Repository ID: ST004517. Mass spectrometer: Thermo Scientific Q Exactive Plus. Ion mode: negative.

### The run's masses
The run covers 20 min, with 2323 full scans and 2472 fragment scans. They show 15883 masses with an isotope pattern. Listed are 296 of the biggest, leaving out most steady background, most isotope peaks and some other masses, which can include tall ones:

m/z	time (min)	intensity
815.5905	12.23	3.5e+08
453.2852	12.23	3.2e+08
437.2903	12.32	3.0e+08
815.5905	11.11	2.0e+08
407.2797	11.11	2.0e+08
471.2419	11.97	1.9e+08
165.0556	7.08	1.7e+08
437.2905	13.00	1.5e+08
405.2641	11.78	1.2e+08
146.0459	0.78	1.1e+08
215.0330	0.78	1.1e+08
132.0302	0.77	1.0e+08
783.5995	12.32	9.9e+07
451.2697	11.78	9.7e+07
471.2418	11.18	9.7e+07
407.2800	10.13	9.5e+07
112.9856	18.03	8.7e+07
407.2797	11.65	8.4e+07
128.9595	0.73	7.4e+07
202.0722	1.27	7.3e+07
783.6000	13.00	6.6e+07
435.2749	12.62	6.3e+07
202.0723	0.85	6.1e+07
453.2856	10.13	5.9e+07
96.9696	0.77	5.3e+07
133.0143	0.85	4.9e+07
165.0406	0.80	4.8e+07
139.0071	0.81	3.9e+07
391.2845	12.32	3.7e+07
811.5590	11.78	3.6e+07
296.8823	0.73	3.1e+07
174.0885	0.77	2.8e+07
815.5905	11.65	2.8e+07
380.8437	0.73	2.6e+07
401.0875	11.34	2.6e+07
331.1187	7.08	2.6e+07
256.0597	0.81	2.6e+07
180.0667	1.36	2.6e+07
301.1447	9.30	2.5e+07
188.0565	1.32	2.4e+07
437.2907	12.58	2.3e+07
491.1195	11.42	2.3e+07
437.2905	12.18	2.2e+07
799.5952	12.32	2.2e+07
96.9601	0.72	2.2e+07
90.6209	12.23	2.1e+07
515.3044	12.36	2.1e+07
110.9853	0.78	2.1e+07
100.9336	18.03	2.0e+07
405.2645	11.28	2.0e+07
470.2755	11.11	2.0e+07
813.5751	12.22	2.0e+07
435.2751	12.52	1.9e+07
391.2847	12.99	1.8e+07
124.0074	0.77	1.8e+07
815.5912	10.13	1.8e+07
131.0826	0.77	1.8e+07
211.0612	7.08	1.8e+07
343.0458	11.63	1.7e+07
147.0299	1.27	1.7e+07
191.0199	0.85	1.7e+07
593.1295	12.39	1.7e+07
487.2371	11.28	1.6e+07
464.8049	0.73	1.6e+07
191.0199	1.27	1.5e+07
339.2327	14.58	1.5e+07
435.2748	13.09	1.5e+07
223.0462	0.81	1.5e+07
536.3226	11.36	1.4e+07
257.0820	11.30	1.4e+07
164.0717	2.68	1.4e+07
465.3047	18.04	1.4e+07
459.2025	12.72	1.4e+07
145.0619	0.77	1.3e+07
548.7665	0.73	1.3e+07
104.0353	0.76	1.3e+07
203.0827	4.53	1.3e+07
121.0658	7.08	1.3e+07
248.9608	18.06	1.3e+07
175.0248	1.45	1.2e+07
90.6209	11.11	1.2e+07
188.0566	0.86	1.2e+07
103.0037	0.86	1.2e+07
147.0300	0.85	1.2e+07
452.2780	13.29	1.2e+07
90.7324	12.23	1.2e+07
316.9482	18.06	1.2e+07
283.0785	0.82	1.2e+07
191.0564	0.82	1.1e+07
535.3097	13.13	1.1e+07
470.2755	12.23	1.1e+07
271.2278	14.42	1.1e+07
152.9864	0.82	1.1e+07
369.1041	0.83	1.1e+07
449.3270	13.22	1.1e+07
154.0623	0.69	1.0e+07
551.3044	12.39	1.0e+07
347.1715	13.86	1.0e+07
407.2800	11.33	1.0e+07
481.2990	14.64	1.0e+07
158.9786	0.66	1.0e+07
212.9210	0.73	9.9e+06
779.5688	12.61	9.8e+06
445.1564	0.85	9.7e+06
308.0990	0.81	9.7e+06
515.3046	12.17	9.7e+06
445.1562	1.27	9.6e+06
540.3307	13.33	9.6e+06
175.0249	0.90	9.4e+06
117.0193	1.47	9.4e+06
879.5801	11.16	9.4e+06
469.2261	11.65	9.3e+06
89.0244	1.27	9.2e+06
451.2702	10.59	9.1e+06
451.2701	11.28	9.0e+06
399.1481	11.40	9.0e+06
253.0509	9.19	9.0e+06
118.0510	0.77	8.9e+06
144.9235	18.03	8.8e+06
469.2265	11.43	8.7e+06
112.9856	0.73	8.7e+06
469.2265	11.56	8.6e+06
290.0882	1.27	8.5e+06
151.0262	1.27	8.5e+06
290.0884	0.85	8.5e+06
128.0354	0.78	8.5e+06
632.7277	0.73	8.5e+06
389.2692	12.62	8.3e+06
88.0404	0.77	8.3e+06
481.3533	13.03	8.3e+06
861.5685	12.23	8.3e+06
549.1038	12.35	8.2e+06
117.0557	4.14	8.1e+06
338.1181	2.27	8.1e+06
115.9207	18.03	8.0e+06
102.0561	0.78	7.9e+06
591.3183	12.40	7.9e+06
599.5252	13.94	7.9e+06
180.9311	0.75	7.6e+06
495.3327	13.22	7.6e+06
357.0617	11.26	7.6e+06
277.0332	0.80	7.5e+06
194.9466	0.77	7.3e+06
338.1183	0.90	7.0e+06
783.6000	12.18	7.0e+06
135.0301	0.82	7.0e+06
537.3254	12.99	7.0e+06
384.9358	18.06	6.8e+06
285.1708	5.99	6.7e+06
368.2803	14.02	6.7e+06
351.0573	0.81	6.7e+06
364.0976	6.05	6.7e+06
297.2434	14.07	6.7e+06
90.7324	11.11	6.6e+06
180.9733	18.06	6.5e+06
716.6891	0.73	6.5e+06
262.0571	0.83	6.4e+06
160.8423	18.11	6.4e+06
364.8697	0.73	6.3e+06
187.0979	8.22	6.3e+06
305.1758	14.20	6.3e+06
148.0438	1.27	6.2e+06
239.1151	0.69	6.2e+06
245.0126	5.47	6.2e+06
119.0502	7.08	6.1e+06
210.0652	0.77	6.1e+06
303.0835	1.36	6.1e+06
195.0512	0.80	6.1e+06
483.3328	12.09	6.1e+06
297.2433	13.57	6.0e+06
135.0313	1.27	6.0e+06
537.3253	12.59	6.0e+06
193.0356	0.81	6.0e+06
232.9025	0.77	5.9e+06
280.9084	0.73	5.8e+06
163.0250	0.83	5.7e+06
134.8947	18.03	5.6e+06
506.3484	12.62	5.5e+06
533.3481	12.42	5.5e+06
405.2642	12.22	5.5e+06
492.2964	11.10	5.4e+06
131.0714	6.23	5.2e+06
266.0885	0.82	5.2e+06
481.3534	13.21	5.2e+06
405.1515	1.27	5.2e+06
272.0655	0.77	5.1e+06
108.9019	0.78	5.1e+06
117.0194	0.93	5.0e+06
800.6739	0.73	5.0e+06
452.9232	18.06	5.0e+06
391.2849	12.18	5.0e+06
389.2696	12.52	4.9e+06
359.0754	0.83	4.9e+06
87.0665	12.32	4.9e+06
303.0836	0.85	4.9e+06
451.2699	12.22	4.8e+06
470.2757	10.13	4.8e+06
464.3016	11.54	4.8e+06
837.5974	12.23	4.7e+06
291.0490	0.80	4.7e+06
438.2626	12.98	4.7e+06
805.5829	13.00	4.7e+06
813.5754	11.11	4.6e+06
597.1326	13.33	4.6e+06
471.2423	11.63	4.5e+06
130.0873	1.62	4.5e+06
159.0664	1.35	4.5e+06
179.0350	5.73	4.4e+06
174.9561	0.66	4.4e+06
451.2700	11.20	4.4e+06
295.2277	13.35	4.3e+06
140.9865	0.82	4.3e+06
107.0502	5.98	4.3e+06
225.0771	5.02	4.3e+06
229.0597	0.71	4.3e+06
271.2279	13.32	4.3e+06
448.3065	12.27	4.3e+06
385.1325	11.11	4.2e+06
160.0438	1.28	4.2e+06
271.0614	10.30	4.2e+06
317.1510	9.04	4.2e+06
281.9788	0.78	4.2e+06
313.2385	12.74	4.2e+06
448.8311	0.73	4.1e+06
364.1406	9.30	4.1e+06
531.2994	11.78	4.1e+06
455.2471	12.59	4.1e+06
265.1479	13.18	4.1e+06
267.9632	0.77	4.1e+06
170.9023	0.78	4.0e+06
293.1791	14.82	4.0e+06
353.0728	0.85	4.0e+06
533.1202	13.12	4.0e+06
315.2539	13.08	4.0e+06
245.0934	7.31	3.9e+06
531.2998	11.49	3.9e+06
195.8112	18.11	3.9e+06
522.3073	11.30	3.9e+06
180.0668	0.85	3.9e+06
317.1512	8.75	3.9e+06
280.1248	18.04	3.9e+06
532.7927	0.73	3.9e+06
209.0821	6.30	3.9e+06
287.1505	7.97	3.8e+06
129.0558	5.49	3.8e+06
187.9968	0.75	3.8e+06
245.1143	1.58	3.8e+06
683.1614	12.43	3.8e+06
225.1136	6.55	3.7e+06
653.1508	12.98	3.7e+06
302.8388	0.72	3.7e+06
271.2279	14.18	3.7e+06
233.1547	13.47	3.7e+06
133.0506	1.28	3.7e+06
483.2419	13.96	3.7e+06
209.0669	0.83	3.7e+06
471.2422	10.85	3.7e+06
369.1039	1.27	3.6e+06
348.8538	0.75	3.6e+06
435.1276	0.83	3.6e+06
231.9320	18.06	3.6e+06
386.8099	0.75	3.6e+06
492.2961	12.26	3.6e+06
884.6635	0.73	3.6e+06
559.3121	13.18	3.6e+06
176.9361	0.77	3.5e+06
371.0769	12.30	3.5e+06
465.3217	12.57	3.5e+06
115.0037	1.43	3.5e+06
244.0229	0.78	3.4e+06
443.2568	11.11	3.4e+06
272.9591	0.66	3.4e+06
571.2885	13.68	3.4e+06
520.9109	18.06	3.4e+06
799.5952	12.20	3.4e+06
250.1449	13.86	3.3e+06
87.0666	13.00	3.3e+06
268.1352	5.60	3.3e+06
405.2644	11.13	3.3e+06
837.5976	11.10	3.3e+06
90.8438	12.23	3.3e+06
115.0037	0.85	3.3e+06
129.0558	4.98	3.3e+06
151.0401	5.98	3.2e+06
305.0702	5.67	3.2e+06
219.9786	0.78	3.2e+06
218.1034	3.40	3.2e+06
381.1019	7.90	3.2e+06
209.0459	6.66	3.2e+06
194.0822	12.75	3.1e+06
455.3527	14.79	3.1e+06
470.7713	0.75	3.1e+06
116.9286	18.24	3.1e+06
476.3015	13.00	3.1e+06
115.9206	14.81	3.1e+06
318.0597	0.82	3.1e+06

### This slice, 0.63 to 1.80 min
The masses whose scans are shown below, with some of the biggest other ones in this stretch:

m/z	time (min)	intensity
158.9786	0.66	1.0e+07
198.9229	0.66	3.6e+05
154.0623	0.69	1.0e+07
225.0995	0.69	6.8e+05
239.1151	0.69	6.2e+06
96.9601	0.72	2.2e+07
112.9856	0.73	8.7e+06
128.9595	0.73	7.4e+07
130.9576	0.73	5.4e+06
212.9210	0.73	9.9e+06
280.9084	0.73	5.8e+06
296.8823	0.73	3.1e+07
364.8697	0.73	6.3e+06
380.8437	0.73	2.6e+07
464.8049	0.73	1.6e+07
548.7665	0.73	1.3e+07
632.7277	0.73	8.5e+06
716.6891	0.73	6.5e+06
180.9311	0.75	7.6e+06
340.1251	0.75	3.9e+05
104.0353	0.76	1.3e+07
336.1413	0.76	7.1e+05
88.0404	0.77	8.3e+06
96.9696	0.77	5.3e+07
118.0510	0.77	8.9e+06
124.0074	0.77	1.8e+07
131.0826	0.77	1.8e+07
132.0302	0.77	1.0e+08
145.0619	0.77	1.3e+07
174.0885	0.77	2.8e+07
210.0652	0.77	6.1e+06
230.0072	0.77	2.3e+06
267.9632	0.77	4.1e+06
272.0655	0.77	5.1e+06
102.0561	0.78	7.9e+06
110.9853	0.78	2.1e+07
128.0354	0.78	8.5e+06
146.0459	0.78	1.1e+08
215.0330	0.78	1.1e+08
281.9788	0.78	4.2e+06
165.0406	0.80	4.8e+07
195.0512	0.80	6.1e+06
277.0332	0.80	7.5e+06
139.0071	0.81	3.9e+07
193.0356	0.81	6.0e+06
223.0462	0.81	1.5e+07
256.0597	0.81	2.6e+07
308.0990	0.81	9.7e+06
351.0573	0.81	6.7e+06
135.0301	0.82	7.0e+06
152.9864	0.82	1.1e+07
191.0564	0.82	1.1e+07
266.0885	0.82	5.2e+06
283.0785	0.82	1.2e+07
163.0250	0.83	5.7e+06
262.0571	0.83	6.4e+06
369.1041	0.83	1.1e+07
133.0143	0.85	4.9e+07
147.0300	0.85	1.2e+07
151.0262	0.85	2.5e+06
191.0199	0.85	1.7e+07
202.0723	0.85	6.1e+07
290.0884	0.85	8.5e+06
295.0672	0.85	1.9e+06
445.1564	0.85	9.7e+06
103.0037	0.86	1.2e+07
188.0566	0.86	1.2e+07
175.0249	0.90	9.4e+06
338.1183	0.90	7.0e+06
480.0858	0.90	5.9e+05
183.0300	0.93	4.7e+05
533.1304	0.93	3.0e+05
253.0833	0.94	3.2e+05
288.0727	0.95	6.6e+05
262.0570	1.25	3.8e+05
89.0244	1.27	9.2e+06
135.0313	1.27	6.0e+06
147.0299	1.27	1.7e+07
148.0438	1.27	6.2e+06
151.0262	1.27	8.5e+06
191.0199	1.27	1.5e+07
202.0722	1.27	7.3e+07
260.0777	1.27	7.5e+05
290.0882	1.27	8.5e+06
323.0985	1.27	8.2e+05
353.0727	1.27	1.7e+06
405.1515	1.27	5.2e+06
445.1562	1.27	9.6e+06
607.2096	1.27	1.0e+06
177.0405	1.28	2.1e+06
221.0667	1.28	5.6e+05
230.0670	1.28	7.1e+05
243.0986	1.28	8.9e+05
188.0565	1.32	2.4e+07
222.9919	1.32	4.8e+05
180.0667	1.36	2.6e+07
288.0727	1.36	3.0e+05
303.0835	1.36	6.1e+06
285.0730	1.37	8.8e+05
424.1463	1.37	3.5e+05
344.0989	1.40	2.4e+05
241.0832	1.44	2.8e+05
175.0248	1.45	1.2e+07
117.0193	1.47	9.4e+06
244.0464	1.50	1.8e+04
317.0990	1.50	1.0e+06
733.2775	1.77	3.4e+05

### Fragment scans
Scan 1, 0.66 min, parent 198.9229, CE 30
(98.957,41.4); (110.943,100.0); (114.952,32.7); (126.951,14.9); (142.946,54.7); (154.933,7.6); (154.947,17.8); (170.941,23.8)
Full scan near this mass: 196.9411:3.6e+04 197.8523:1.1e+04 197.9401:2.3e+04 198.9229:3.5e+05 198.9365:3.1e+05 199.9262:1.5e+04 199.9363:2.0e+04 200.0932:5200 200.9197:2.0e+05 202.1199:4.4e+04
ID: Likely inorganic or metal-containing ion. Estimated probability 0.80.

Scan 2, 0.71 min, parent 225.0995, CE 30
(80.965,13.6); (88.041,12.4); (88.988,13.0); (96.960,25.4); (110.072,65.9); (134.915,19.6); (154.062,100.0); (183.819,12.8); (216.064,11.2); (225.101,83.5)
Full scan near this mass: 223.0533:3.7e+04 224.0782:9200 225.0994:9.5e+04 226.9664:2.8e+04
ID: Formula candidates: C9H13N4O3-, score 0.32. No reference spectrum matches.

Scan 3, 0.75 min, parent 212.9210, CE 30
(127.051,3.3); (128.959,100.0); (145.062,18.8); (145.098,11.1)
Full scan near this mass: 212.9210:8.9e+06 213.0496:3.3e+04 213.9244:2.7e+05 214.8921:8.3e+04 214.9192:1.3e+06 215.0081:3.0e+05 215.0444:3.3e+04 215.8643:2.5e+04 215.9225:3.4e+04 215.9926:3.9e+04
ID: Likely inorganic or metal-containing ion. Estimated probability 0.80.

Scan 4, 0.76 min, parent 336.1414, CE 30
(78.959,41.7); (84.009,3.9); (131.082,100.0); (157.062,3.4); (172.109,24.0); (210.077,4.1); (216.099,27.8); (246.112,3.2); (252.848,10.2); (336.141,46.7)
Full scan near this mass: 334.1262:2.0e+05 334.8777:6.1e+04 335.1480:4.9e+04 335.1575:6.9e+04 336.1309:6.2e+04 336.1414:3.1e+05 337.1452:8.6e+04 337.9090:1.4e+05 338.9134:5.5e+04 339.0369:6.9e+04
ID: No confident formula. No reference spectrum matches.

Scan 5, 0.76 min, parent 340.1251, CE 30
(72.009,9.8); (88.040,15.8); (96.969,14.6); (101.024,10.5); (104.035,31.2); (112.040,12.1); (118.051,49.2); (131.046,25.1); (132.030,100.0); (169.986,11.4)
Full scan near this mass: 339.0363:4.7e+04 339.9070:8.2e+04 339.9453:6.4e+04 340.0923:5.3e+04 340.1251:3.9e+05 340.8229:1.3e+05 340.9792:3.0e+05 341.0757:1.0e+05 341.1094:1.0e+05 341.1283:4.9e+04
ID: Best ion formula, uncertain: C12H22NO10-. Estimated probability 0.84. The spectrum may be mixed.
Peak assignments: 72.009 = C2H2NO2- | 88.040 = C3H6NO2- | 101.024 = C4H5O3- | 104.035 = C3H6NO3- | 112.040 = C5H6NO2- | 118.051 = C4H8NO3- | 132.030 = C4H6NO4-

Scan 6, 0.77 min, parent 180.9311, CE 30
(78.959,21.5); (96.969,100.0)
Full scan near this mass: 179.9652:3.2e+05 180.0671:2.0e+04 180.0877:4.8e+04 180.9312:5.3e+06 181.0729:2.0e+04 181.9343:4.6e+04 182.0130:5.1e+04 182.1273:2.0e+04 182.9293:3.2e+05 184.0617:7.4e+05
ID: Likely inorganic or metal-containing ion. Estimated probability 0.80.

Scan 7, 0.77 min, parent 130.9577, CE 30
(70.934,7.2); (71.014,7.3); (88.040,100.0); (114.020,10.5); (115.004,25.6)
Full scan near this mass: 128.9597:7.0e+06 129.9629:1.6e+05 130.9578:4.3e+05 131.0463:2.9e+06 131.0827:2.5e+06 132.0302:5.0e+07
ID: No confident formula. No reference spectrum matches. The spectrum may be mixed.

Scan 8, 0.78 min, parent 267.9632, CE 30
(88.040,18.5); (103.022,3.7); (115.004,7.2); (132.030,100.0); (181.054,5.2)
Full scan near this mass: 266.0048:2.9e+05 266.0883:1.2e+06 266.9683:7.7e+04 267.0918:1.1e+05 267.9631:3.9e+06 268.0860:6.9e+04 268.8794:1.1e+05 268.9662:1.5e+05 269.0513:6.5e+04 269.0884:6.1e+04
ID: No confident formula. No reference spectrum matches.

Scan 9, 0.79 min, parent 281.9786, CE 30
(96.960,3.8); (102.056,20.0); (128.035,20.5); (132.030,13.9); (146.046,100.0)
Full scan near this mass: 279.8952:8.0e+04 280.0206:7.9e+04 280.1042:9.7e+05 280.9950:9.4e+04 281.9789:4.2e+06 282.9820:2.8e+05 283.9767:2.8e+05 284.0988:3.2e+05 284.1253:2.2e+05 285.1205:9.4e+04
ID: No confident formula. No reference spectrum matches.

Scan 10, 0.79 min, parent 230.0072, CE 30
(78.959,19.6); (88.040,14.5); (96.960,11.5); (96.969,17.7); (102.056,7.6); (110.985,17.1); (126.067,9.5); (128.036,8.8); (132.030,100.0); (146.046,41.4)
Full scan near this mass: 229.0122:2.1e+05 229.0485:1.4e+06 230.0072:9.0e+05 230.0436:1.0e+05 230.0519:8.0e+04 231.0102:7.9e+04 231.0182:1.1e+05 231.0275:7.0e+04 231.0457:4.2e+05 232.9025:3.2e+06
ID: Best ion formula, uncertain: C4H9NO8P-. Estimated probability 0.75.
Peak assignments: 78.959 = O3P- | 88.040 = C3H6NO2- | 96.969 = H2O4P- | 110.985 = CH4O4P- | 132.030 = C4H6NO4- loss of H3PO4

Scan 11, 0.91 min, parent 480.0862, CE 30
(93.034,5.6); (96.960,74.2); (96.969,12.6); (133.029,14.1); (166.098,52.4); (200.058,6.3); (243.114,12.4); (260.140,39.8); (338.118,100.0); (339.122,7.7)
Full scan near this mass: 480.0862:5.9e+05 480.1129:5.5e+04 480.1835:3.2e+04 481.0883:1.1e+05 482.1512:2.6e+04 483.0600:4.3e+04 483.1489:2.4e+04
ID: No confident formula. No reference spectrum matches.

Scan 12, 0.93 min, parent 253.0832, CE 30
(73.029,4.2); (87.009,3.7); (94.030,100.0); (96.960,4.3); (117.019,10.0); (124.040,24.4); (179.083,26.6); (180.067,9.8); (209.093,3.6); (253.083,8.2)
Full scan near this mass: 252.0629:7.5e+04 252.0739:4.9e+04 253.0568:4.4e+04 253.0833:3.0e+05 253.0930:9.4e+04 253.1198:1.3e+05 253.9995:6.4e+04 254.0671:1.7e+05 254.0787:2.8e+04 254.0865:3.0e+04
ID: Formula candidates: C11H13N2O5-, score 0.82. The first would be C11H14N2O5 as [M-H]-. Under C11H13N2O5-: fragments: 180.067 C9H10NO3-, 179.083 C9H11N2O2-, 124.040 C6H6NO2-, 117.019 C4H5O4-, 94.030 C5H4NO-, 73.029 C3H5O2-. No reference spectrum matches. The spectrum may be mixed.

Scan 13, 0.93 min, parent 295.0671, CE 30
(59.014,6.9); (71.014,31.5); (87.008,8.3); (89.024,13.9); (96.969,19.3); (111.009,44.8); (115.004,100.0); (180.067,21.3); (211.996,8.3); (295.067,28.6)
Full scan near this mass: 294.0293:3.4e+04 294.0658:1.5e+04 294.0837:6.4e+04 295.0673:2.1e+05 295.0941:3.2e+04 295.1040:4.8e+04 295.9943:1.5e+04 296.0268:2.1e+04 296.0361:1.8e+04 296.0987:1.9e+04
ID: Best ion formula, uncertain: C10H15O10-. Estimated probability 0.84.
Peak assignments: 59.014 = C2H3O2- | 71.014 = C3H3O2- | 87.008 = C3H3O3- | 89.024 = C3H5O3- | 111.009 = C5H3O3- | 115.004 = C4H3O4- | 295.067 = C10H15O10- precursor

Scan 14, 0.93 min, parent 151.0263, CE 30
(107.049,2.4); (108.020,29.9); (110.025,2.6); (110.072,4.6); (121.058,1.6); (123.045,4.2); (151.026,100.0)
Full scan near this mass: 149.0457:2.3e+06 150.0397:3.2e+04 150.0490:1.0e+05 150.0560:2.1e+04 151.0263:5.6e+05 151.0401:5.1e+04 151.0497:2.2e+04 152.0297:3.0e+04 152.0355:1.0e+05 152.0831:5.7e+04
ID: Ion formula C5H3N4O2-; adduct and structure open. Estimated probability 0.99.
Peak assignments: 108.020 = C4H2N3O- loss of HNCO | 151.026 = C5H3N4O2- precursor

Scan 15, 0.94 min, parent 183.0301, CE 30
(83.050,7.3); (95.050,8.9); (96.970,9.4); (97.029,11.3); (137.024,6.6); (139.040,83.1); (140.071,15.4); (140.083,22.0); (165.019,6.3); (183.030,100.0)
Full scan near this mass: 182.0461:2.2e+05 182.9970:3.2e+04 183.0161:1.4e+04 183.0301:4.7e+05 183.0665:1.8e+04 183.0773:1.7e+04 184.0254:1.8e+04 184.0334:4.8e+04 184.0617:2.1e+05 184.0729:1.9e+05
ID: Ion formula C8H7O5-; adduct and structure open. Estimated probability 0.99.
Peak assignments: 83.050 = C5H7O- loss of C3O4 | 95.050 = C6H7O- loss of C2O4 | 97.029 = C5H5O2- loss of C3H2O3 | 137.024 = C7H5O3- loss of CH2O2 | 139.040 = C7H7O3- loss of CO2 | 165.019 = C8H5O4- loss of H2O | 183.030 = C8H7O5- precursor

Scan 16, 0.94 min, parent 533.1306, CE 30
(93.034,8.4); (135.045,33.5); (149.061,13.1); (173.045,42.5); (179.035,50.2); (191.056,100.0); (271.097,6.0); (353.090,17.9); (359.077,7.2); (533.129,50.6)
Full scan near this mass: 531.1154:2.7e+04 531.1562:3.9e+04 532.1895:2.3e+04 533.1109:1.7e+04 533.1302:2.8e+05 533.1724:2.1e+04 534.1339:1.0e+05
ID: Ion C25H25O13-, likely [M-H]- of C25H26O13; structure open. Estimated probability 0.95. Class: Organooxygen compounds.
Peak assignments: 93.034 = C6H5O- | 135.045 = C8H7O2- | 149.061 = C9H9O2- | 173.045 = C7H9O5- | 179.035 = C9H7O4- | 191.056 = C7H11O6- | 271.097 = C16H15O4- | 359.077 = C18H15O8- | 533.129 = C25H25O13- precursor

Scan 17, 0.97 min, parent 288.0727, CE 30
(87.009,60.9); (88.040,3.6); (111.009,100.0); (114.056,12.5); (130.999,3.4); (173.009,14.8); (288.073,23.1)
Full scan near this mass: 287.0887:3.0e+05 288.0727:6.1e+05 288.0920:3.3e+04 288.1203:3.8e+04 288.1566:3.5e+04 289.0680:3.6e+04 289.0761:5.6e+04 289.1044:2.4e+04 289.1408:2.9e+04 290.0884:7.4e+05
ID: Ion formula C11H14NO8-; adduct and structure open. Estimated probability 1.00. Class: Carboxylic acids and derivatives.
Peak assignments: 87.009 = C3H3O3- | 111.009 = C5H3O3- | 114.056 = C5H8NO2- | 173.009 = C6H5O6- | 288.073 = C11H14NO8- precursor

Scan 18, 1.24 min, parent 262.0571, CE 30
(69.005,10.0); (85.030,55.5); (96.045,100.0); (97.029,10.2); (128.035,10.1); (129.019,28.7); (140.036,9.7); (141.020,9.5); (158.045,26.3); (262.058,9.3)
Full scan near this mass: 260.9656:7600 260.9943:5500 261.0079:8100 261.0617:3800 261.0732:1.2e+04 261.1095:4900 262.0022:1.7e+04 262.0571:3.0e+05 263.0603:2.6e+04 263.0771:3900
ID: Ion C9H12NO8-, likely [M-H]- of C9H13NO8; structure open. Estimated probability 0.95.
Possible structures for C9H13NO8 [M-H]- (probability): Ascorbalamic acid, O=C(O)C1CC(O)(C2(O)OCC(O)C2O)C(=O)N1, p=0.27 | O=C1NC(=O)C(C2OC(CO)C(O)C(O)C2O)O1, p=0.05 | not listed, p=0.68
Peak assignments: 85.030 = C4H5O2- | 96.045 = C5H6NO- | 97.029 = C5H5O2- | 128.035 = C5H6NO3- | 129.019 = C5H5O4- | 140.036 = C6H6NO3- | 141.020 = C6H5O4- | 158.045 = C6H8NO4- | 262.058 = C9H12NO8- precursor

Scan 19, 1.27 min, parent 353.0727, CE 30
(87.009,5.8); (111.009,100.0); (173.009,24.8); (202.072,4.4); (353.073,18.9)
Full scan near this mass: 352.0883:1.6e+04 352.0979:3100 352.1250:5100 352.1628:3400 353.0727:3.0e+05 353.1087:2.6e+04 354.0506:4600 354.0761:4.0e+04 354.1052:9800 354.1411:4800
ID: Ion C12H17O12-, likely [M-H]- of C12H18O12; structure open. Estimated probability 1.00.
Peak assignments: 87.009 = C3H3O3- | 111.009 = C5H3O3- | 173.009 = C6H5O6- | 353.073 = C12H17O12- precursor

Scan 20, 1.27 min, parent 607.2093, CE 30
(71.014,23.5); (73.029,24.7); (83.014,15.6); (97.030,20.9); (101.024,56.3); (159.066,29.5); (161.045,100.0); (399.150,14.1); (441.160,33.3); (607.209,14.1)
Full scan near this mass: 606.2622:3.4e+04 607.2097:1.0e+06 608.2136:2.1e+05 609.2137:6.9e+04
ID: Ion formula C22H39O19-; adduct and structure open. Estimated probability 0.97. Class: Organooxygen compounds.
Peak assignments: 71.014 = C3H3O2- | 73.029 = C3H5O2- | 83.014 = C4H3O2- | 97.030 = C5H5O2- | 101.024 = C4H5O3- | 159.066 = C7H11O4- | 161.045 = C6H9O5- | 399.150 = C15H27O12- | 441.160 = C17H29O13- | 607.209 = C22H39O19- precursor

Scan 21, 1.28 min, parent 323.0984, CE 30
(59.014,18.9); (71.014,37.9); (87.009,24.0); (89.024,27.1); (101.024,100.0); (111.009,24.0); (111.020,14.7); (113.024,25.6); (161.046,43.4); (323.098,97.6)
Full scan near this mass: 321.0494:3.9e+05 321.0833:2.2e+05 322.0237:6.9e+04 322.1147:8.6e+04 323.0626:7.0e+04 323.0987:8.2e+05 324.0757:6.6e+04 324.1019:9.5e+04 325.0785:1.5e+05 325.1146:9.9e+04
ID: Ion formula C12H19O10-; adduct and structure open. Estimated probability 1.00.
Peak assignments: 59.014 = C2H3O2- | 71.014 = C3H3O2- | 87.009 = C3H3O3- | 89.024 = C3H5O3- | 101.024 = C4H5O3- | 111.009 = C5H3O3- | 113.024 = C5H5O3- | 161.046 = C6H9O5- | 323.098 = C12H19O10- precursor

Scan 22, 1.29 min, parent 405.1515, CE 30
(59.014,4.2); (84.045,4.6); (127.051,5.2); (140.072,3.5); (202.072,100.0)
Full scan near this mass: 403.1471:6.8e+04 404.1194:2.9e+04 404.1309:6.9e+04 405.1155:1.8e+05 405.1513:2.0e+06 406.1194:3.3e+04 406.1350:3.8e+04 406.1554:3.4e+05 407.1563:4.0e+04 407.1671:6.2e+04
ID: Ion formula C16H25N2O10-; adduct and structure open. Estimated probability 0.98.
Peak assignments: 59.014 = C2H3O2- | 84.045 = C4H6NO- | 127.051 = C5H7N2O2- | 202.072 = C8H12NO5-

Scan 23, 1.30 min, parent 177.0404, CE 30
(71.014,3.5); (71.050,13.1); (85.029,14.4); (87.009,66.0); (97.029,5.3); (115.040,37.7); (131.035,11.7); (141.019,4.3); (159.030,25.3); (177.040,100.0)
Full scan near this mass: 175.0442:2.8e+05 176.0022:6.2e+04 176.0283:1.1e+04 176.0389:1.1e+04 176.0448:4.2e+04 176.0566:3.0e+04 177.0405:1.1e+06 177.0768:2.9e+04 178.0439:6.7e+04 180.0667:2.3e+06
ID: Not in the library, but it fragments like Citramalic acid (CC(O)(CC(=O)O)C(=O)O) offset by +30.0106 = +CH2O. So [M-H]- of C6H10O6. The formula is firmer than the structure.
Peak assignments: 71.014 = C3H3O2- | 71.050 = C4H7O- | 85.029 = C4H5O2- loss of C2H4O4 | 87.009 = C3H3O3- loss of C3H6O3 | 115.040 = C5H7O3- loss of CH2O3 | 159.030 = C6H7O5- loss of H2O | 177.040 = C6H9O6- precursor

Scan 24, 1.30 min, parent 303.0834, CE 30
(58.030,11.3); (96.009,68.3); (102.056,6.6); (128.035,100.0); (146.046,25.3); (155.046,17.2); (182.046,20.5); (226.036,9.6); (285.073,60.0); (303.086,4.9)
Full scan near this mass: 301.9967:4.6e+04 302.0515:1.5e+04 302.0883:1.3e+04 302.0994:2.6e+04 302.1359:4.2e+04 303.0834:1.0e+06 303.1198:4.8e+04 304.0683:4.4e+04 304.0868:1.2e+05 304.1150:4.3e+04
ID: Level 2: spaglumic acid | C11H16N2O8 | [M-H]- | CC(=O)NC(CC(=O)O)C(=O)NC(CCC(=O)O)C(=O)O. Belongs to Organic acids and derivatives / Carboxylic acids and derivatives.
Peak assignments: 58.030 = C2H4NO- | 96.009 = C4H2NO2- | 102.056 = C4H8NO2- | 128.035 = C5H6NO3- from *C(CC(=O)O)NC(C)=O | 146.046 = C5H8NO4- from *NC(CCC(=O)O)C(=O)O | 155.046 = C6H7N2O3- | 182.046 = C8H8NO4- | 226.036 = C9H8NO6- loss of C2H7NO2 | 285.073 = C11H13N2O7- loss of H2O | 303.086 = C11H15N2O8- precursor

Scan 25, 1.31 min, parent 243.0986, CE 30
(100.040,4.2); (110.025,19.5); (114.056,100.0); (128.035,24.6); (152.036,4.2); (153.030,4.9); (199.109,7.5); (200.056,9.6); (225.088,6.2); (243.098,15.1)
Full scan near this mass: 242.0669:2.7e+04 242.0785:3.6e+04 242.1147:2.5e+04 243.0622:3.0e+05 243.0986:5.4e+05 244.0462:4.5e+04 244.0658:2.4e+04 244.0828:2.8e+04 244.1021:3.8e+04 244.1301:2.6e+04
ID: Ion formula C10H15N2O5-; adduct and structure open. Estimated probability 1.00. Class: Carboxylic acids and derivatives.
Peak assignments: 100.040 = C4H6NO2- | 110.025 = C5H4NO2- | 114.056 = C5H8NO2- | 128.035 = C5H6NO3- | 152.036 = C7H6NO3- loss of C3H9NO2 | 153.030 = C6H5N2O3- loss of C4H10O2 | 199.109 = C9H15N2O3- loss of CO2 | 200.056 = C8H10NO5- loss of C2H5N | 225.088 = C10H13N2O4- loss of H2O | 243.098 = C10H15N2O5- precursor

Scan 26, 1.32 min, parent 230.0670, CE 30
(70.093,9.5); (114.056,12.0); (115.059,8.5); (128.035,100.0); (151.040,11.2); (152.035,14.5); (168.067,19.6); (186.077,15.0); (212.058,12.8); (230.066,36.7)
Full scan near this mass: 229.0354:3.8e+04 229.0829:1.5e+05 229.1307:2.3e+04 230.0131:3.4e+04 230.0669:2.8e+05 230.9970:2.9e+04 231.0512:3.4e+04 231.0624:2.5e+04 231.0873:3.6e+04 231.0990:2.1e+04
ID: Ion formula C9H12NO6-; adduct and structure open. Estimated probability 1.00.
Peak assignments: 114.056 = C5H8NO2- | 128.035 = C5H6NO3- | 151.040 = C8H7O3- loss of CH5NO3 | 152.035 = C7H6NO3- loss of C2H6O3 | 168.067 = C8H10NO3- loss of CH2O3 | 186.077 = C8H12NO4- loss of CO2 | 230.066 = C9H12NO6- precursor

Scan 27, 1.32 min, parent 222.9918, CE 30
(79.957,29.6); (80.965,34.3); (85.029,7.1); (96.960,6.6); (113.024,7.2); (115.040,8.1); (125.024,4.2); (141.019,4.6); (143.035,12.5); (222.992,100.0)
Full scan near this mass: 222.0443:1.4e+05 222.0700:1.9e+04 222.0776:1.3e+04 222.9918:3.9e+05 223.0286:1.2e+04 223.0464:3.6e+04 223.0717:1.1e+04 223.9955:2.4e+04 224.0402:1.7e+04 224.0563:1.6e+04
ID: Ion C6H7O7S-, likely [M-H]- of C6H8O7S; structure open. Estimated probability 0.98.
Peak assignments: 80.965 = HO3S- | 85.029 = C4H5O2- | 96.960 = HO4S- | 113.024 = C5H5O3- | 115.040 = C5H7O3- | 125.024 = C6H5O3- loss of H2O4S | 141.019 = C6H5O4- loss of H2O3S | 143.035 = C6H7O4- loss of SO3 | 222.992 = C6H7O7S- precursor

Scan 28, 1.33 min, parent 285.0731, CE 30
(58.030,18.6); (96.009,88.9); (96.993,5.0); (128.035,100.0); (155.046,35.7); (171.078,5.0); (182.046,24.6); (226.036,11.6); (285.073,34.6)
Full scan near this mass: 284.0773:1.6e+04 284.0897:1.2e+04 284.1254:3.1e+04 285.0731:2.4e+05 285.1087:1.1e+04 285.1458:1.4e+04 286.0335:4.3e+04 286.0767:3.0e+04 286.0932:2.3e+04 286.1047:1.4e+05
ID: Comes out with scan 24, and together they fit one molecule, C11H16N2O8, as [M-H]- there and [M-H-H2O]- here. The ion is then C11H13N2O7-.
Peak assignments: 58.030 = C2H4NO- | 96.009 = C4H2NO2- | 96.993 = C4HO3- | 128.035 = C5H6NO3- | 155.046 = C6H7N2O3- | 171.078 = C7H11N2O3- | 182.046 = C8H8NO4- | 226.036 = C9H8NO6- loss of C2H5NO | 285.073 = C11H13N2O7- precursor

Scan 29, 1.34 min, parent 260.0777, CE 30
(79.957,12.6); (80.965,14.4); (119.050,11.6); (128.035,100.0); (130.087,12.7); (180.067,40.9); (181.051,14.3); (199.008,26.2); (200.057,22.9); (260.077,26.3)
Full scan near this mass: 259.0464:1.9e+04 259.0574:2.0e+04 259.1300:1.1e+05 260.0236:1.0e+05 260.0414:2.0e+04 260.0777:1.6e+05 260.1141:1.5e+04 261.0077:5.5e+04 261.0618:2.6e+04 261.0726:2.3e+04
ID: Best ion formula, uncertain: C10H14NO7-. Another ion of the same compound would help confirm this. Estimated probability 0.86.
Peak assignments: 119.050 = C8H7O- | 128.035 = C5H6NO3- | 130.087 = C6H12NO2- | 180.067 = C9H10NO3- loss of CH4O4 | 181.051 = C9H9O4- loss of CH5NO3 | 260.077 = C10H14NO7- precursor

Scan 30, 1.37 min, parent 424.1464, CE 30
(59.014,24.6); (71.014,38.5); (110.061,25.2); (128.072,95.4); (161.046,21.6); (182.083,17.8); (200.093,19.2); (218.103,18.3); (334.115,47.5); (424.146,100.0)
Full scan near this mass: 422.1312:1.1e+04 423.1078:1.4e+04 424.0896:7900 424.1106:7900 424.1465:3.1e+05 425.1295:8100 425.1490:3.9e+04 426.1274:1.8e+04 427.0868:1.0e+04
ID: Best ion formula, uncertain: C16H26NO12-. Estimated probability 0.80.
Peak assignments: 59.014 = C2H3O2- | 71.014 = C3H3O2- | 110.061 = C6H8NO- | 128.072 = C6H10NO2- | 161.046 = C6H9O5- | 182.083 = C9H12NO3- | 200.093 = C9H14NO4- | 218.103 = C9H16NO5- | 334.115 = C13H20NO9- loss of C3H6O3 | 424.146 = C16H26NO12- precursor

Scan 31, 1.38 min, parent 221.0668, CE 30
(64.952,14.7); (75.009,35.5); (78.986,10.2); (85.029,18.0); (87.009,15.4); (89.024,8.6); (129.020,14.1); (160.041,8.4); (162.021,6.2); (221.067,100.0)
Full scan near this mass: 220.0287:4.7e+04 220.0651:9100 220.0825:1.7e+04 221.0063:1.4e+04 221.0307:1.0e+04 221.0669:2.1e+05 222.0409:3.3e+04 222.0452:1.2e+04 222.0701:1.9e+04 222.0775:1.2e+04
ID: Ion formula C8H13O7-; adduct and structure open. Estimated probability 0.98.
Peak assignments: 75.009 = C2H3O3- | 85.029 = C4H5O2- | 87.009 = C3H3O3- | 89.024 = C3H5O3- | 129.020 = C5H5O4- loss of C3H8O3 | 221.067 = C8H13O7- precursor

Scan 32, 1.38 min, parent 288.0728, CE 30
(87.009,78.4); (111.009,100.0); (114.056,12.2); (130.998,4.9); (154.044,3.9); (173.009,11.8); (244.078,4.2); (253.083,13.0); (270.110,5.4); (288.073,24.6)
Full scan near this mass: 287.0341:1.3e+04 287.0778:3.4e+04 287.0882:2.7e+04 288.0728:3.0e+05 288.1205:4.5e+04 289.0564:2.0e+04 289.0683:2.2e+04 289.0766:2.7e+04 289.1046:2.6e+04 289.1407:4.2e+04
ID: Ion formula C11H14NO8-; adduct and structure open. Estimated probability 1.00. Class: Carboxylic acids and derivatives.
Peak assignments: 87.009 = C3H3O3- | 111.009 = C5H3O3- | 114.056 = C5H8NO2- | 130.998 = C4H3O5- | 173.009 = C6H5O6- | 288.073 = C11H14NO8- precursor

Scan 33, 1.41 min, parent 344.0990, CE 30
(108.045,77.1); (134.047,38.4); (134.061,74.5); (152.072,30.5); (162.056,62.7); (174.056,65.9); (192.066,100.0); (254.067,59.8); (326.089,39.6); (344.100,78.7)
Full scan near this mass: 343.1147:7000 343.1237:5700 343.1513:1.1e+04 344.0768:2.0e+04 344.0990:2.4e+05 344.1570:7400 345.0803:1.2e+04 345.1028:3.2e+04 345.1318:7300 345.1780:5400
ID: Best ion formula, uncertain: C14H18NO9-. Estimated probability 0.88.
Peak assignments: 108.045 = C6H6NO- | 134.061 = C8H8NO- | 152.072 = C8H10NO2- | 162.056 = C9H8NO2- | 174.056 = C10H8NO2- | 192.066 = C10H10NO3- | 254.067 = C11H12NO6- loss of C3H6O3 | 326.089 = C14H16NO8- loss of H2O | 344.100 = C14H18NO9- precursor

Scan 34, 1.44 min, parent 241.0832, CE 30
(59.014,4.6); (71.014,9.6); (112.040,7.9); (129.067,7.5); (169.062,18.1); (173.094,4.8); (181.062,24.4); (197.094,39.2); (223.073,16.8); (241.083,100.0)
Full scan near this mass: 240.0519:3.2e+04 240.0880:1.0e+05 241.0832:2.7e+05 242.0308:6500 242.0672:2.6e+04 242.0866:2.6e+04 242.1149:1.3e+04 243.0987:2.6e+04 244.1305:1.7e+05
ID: Ion formula C10H13N2O5-; adduct and structure open. Estimated probability 1.00. Class: Carboxylic acids and derivatives.
Peak assignments: 59.014 = C2H3O2- | 71.014 = C3H3O2- | 112.040 = C5H6NO2- | 129.067 = C5H9N2O2- | 169.062 = C7H9N2O3- loss of C3H4O2 | 181.062 = C8H9N2O3- loss of C2H4O2 | 197.094 = C9H13N2O3- loss of CO2 | 223.073 = C10H11N2O4- loss of H2O | 241.083 = C10H13N2O5- precursor

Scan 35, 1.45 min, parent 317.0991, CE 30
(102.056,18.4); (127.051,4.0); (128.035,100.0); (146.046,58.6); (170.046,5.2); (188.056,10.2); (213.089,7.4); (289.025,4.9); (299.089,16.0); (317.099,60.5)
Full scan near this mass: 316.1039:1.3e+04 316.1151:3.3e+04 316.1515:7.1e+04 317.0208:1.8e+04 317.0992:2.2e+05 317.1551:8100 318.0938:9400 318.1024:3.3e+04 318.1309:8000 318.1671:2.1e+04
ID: Ion C12H17N2O8-, likely [M-H]- of C12H18N2O8; structure open. Estimated probability 0.99. Class: Carboxylic acids and derivatives.
Possible structures for C12H18N2O8 [M-H]- (probability): CC(=O)NC(CCC(=O)NC(CCC(=O)O)C(=O)O)C(=O)O (in silico), p=0.14 | CC(=O)NC(CCC(=O)O)C(=O)NC(CCC(=O)O)C(=O)O, p=0.09 | not listed, p=0.77
Peak assignments: 102.056 = C4H8NO2- | 127.051 = C5H7N2O2- | 128.035 = C5H6NO3- | 146.046 = C5H8NO4- | 170.046 = C7H8NO4- | 188.056 = C7H10NO5- | 213.089 = C9H13N2O4- | 299.089 = C12H15N2O7- loss of H2O | 317.099 = C12H17N2O8- precursor

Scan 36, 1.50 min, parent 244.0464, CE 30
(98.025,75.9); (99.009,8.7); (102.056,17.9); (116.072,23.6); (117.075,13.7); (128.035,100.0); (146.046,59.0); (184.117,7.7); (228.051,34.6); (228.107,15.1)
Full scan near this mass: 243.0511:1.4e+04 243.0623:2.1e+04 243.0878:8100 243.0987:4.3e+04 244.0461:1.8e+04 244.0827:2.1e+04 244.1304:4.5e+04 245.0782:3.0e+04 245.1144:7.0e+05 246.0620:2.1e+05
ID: Best ion formula, uncertain: C9H10NO7-. Estimated probability 0.75. The spectrum may be mixed.
Peak assignments: 98.025 = C4H4NO2- | 99.009 = C4H3O3- | 128.035 = C5H6NO3- | 146.046 = C5H8NO4- loss of C4H2O3

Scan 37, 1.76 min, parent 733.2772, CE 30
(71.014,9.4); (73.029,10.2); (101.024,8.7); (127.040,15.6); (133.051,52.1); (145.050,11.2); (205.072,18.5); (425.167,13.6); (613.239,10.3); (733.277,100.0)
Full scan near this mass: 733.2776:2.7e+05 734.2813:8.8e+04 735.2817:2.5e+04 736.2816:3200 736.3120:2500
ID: No confident formula. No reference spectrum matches.

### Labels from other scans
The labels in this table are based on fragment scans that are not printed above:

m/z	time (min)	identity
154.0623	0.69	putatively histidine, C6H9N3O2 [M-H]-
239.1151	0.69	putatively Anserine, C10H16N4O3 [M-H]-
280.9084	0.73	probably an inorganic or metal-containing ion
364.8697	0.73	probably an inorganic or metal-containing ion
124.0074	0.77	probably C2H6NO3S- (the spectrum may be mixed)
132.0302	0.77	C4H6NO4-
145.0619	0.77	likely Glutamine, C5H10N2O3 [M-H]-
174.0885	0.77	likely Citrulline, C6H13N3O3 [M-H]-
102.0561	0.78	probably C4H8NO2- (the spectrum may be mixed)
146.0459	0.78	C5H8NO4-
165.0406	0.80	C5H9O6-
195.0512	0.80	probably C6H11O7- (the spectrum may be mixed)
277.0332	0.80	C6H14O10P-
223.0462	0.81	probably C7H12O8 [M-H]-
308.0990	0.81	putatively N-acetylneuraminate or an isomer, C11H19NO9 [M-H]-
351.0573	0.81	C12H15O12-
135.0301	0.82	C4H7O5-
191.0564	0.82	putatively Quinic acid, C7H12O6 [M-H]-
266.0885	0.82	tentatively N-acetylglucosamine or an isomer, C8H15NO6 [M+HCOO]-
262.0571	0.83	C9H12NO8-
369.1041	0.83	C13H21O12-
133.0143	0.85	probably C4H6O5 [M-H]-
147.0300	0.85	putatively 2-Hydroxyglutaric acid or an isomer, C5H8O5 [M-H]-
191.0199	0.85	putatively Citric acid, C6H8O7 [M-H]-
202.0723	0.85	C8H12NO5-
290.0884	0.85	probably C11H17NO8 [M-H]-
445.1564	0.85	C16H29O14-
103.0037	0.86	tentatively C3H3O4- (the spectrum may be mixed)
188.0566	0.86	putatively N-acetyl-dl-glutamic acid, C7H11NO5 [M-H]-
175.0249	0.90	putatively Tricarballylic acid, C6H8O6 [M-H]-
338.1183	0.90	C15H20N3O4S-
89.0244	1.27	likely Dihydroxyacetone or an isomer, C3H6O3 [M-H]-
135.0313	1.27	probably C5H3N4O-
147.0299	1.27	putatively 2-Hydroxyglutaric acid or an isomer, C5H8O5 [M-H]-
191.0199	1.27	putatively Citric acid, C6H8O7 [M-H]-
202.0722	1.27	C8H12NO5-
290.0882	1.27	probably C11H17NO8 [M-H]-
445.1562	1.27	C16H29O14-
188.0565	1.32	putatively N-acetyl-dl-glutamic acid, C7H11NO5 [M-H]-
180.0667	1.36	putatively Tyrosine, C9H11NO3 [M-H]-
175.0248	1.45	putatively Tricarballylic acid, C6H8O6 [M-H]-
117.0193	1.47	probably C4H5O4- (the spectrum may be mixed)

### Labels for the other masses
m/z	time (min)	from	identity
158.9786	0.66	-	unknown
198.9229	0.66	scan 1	probably an inorganic or metal-containing ion
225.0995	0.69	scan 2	unknown
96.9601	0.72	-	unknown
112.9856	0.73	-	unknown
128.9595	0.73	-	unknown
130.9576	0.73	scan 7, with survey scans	probably an isotope peak of 128.9595
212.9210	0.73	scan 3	probably an inorganic or metal-containing ion
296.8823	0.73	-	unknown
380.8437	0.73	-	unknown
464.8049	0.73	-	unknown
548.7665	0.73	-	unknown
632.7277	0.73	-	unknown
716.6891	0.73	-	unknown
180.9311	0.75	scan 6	probably an inorganic or metal-containing ion
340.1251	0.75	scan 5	tentatively C12H22NO10- (the spectrum may be mixed)
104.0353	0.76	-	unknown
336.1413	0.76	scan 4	unknown
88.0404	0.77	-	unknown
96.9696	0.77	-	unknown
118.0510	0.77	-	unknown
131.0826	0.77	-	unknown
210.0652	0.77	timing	probably [M+Cl]- of the molecule that gives 174.0885 (likely Citrulline)
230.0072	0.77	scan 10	tentatively C4H9NO8P-
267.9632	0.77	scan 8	unknown
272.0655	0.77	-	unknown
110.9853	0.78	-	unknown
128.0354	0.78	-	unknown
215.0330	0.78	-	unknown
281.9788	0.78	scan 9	unknown
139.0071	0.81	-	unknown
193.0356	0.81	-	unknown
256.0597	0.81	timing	probably [M+Cl]- of the molecule that gives 266.0885 (tentatively N-acetylglucosamine or an isomer)
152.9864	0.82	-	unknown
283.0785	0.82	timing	probably [M+NO3]- of the molecule that gives 266.0885 (tentatively N-acetylglucosamine or an isomer)
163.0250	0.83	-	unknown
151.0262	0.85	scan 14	C5H3N4O2-
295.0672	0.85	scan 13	tentatively C10H15O10-
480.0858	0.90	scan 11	unknown
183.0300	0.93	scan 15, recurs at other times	C8H7O5- (perhaps background, or a peak's tail)
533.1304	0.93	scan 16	probably C25H26O13 [M-H]-
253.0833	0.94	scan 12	unknown
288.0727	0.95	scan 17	C11H14NO8-
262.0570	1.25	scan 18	probably C9H13NO8 [M-H]-
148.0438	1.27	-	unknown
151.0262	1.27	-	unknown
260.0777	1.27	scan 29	tentatively C10H14NO7-
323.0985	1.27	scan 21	C12H19O10-
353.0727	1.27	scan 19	probably C12H18O12 [M-H]-
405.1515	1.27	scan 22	C16H25N2O10-
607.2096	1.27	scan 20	C22H39O19-
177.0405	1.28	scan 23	probably C6H10O6 [M-H]-
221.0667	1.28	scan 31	C8H13O7-
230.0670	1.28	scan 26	C9H12NO6-
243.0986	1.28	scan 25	C10H15N2O5-
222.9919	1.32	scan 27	probably C6H8O7S [M-H]-
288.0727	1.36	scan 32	C11H14NO8-
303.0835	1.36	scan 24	putatively spaglumic acid, C11H16N2O8 [M-H]-
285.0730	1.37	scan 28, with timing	probably [M-H-H2O]- of the molecule that gives 303.0835 (putatively spaglumic acid)
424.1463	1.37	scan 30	tentatively C16H26NO12-
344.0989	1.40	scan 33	tentatively C14H18NO9-
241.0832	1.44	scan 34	C10H13N2O5-
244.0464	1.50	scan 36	tentatively C9H10NO7- (the spectrum may be mixed)
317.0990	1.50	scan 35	probably C12H18N2O8 [M-H]-
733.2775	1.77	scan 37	unknown

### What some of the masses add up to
- At 0.77 min, 2 masses probably come from one molecule, likely Citrulline (C6H13N3O3): 174.0885 [M-H]- and 210.0652 [M+Cl]-.
- At 0.82 min, 3 masses probably come from one molecule, tentatively N-acetylglucosamine or an isomer (C8H15NO6): 266.0885 [M+HCOO]-, 256.0597 [M+Cl]- and 283.0785 [M+NO3]-.
- At 1.36 min, 2 masses probably come from one molecule, putatively spaglumic acid (C11H16N2O8): 303.0835 [M-H]- and 285.0730 [M-H-H2O]-.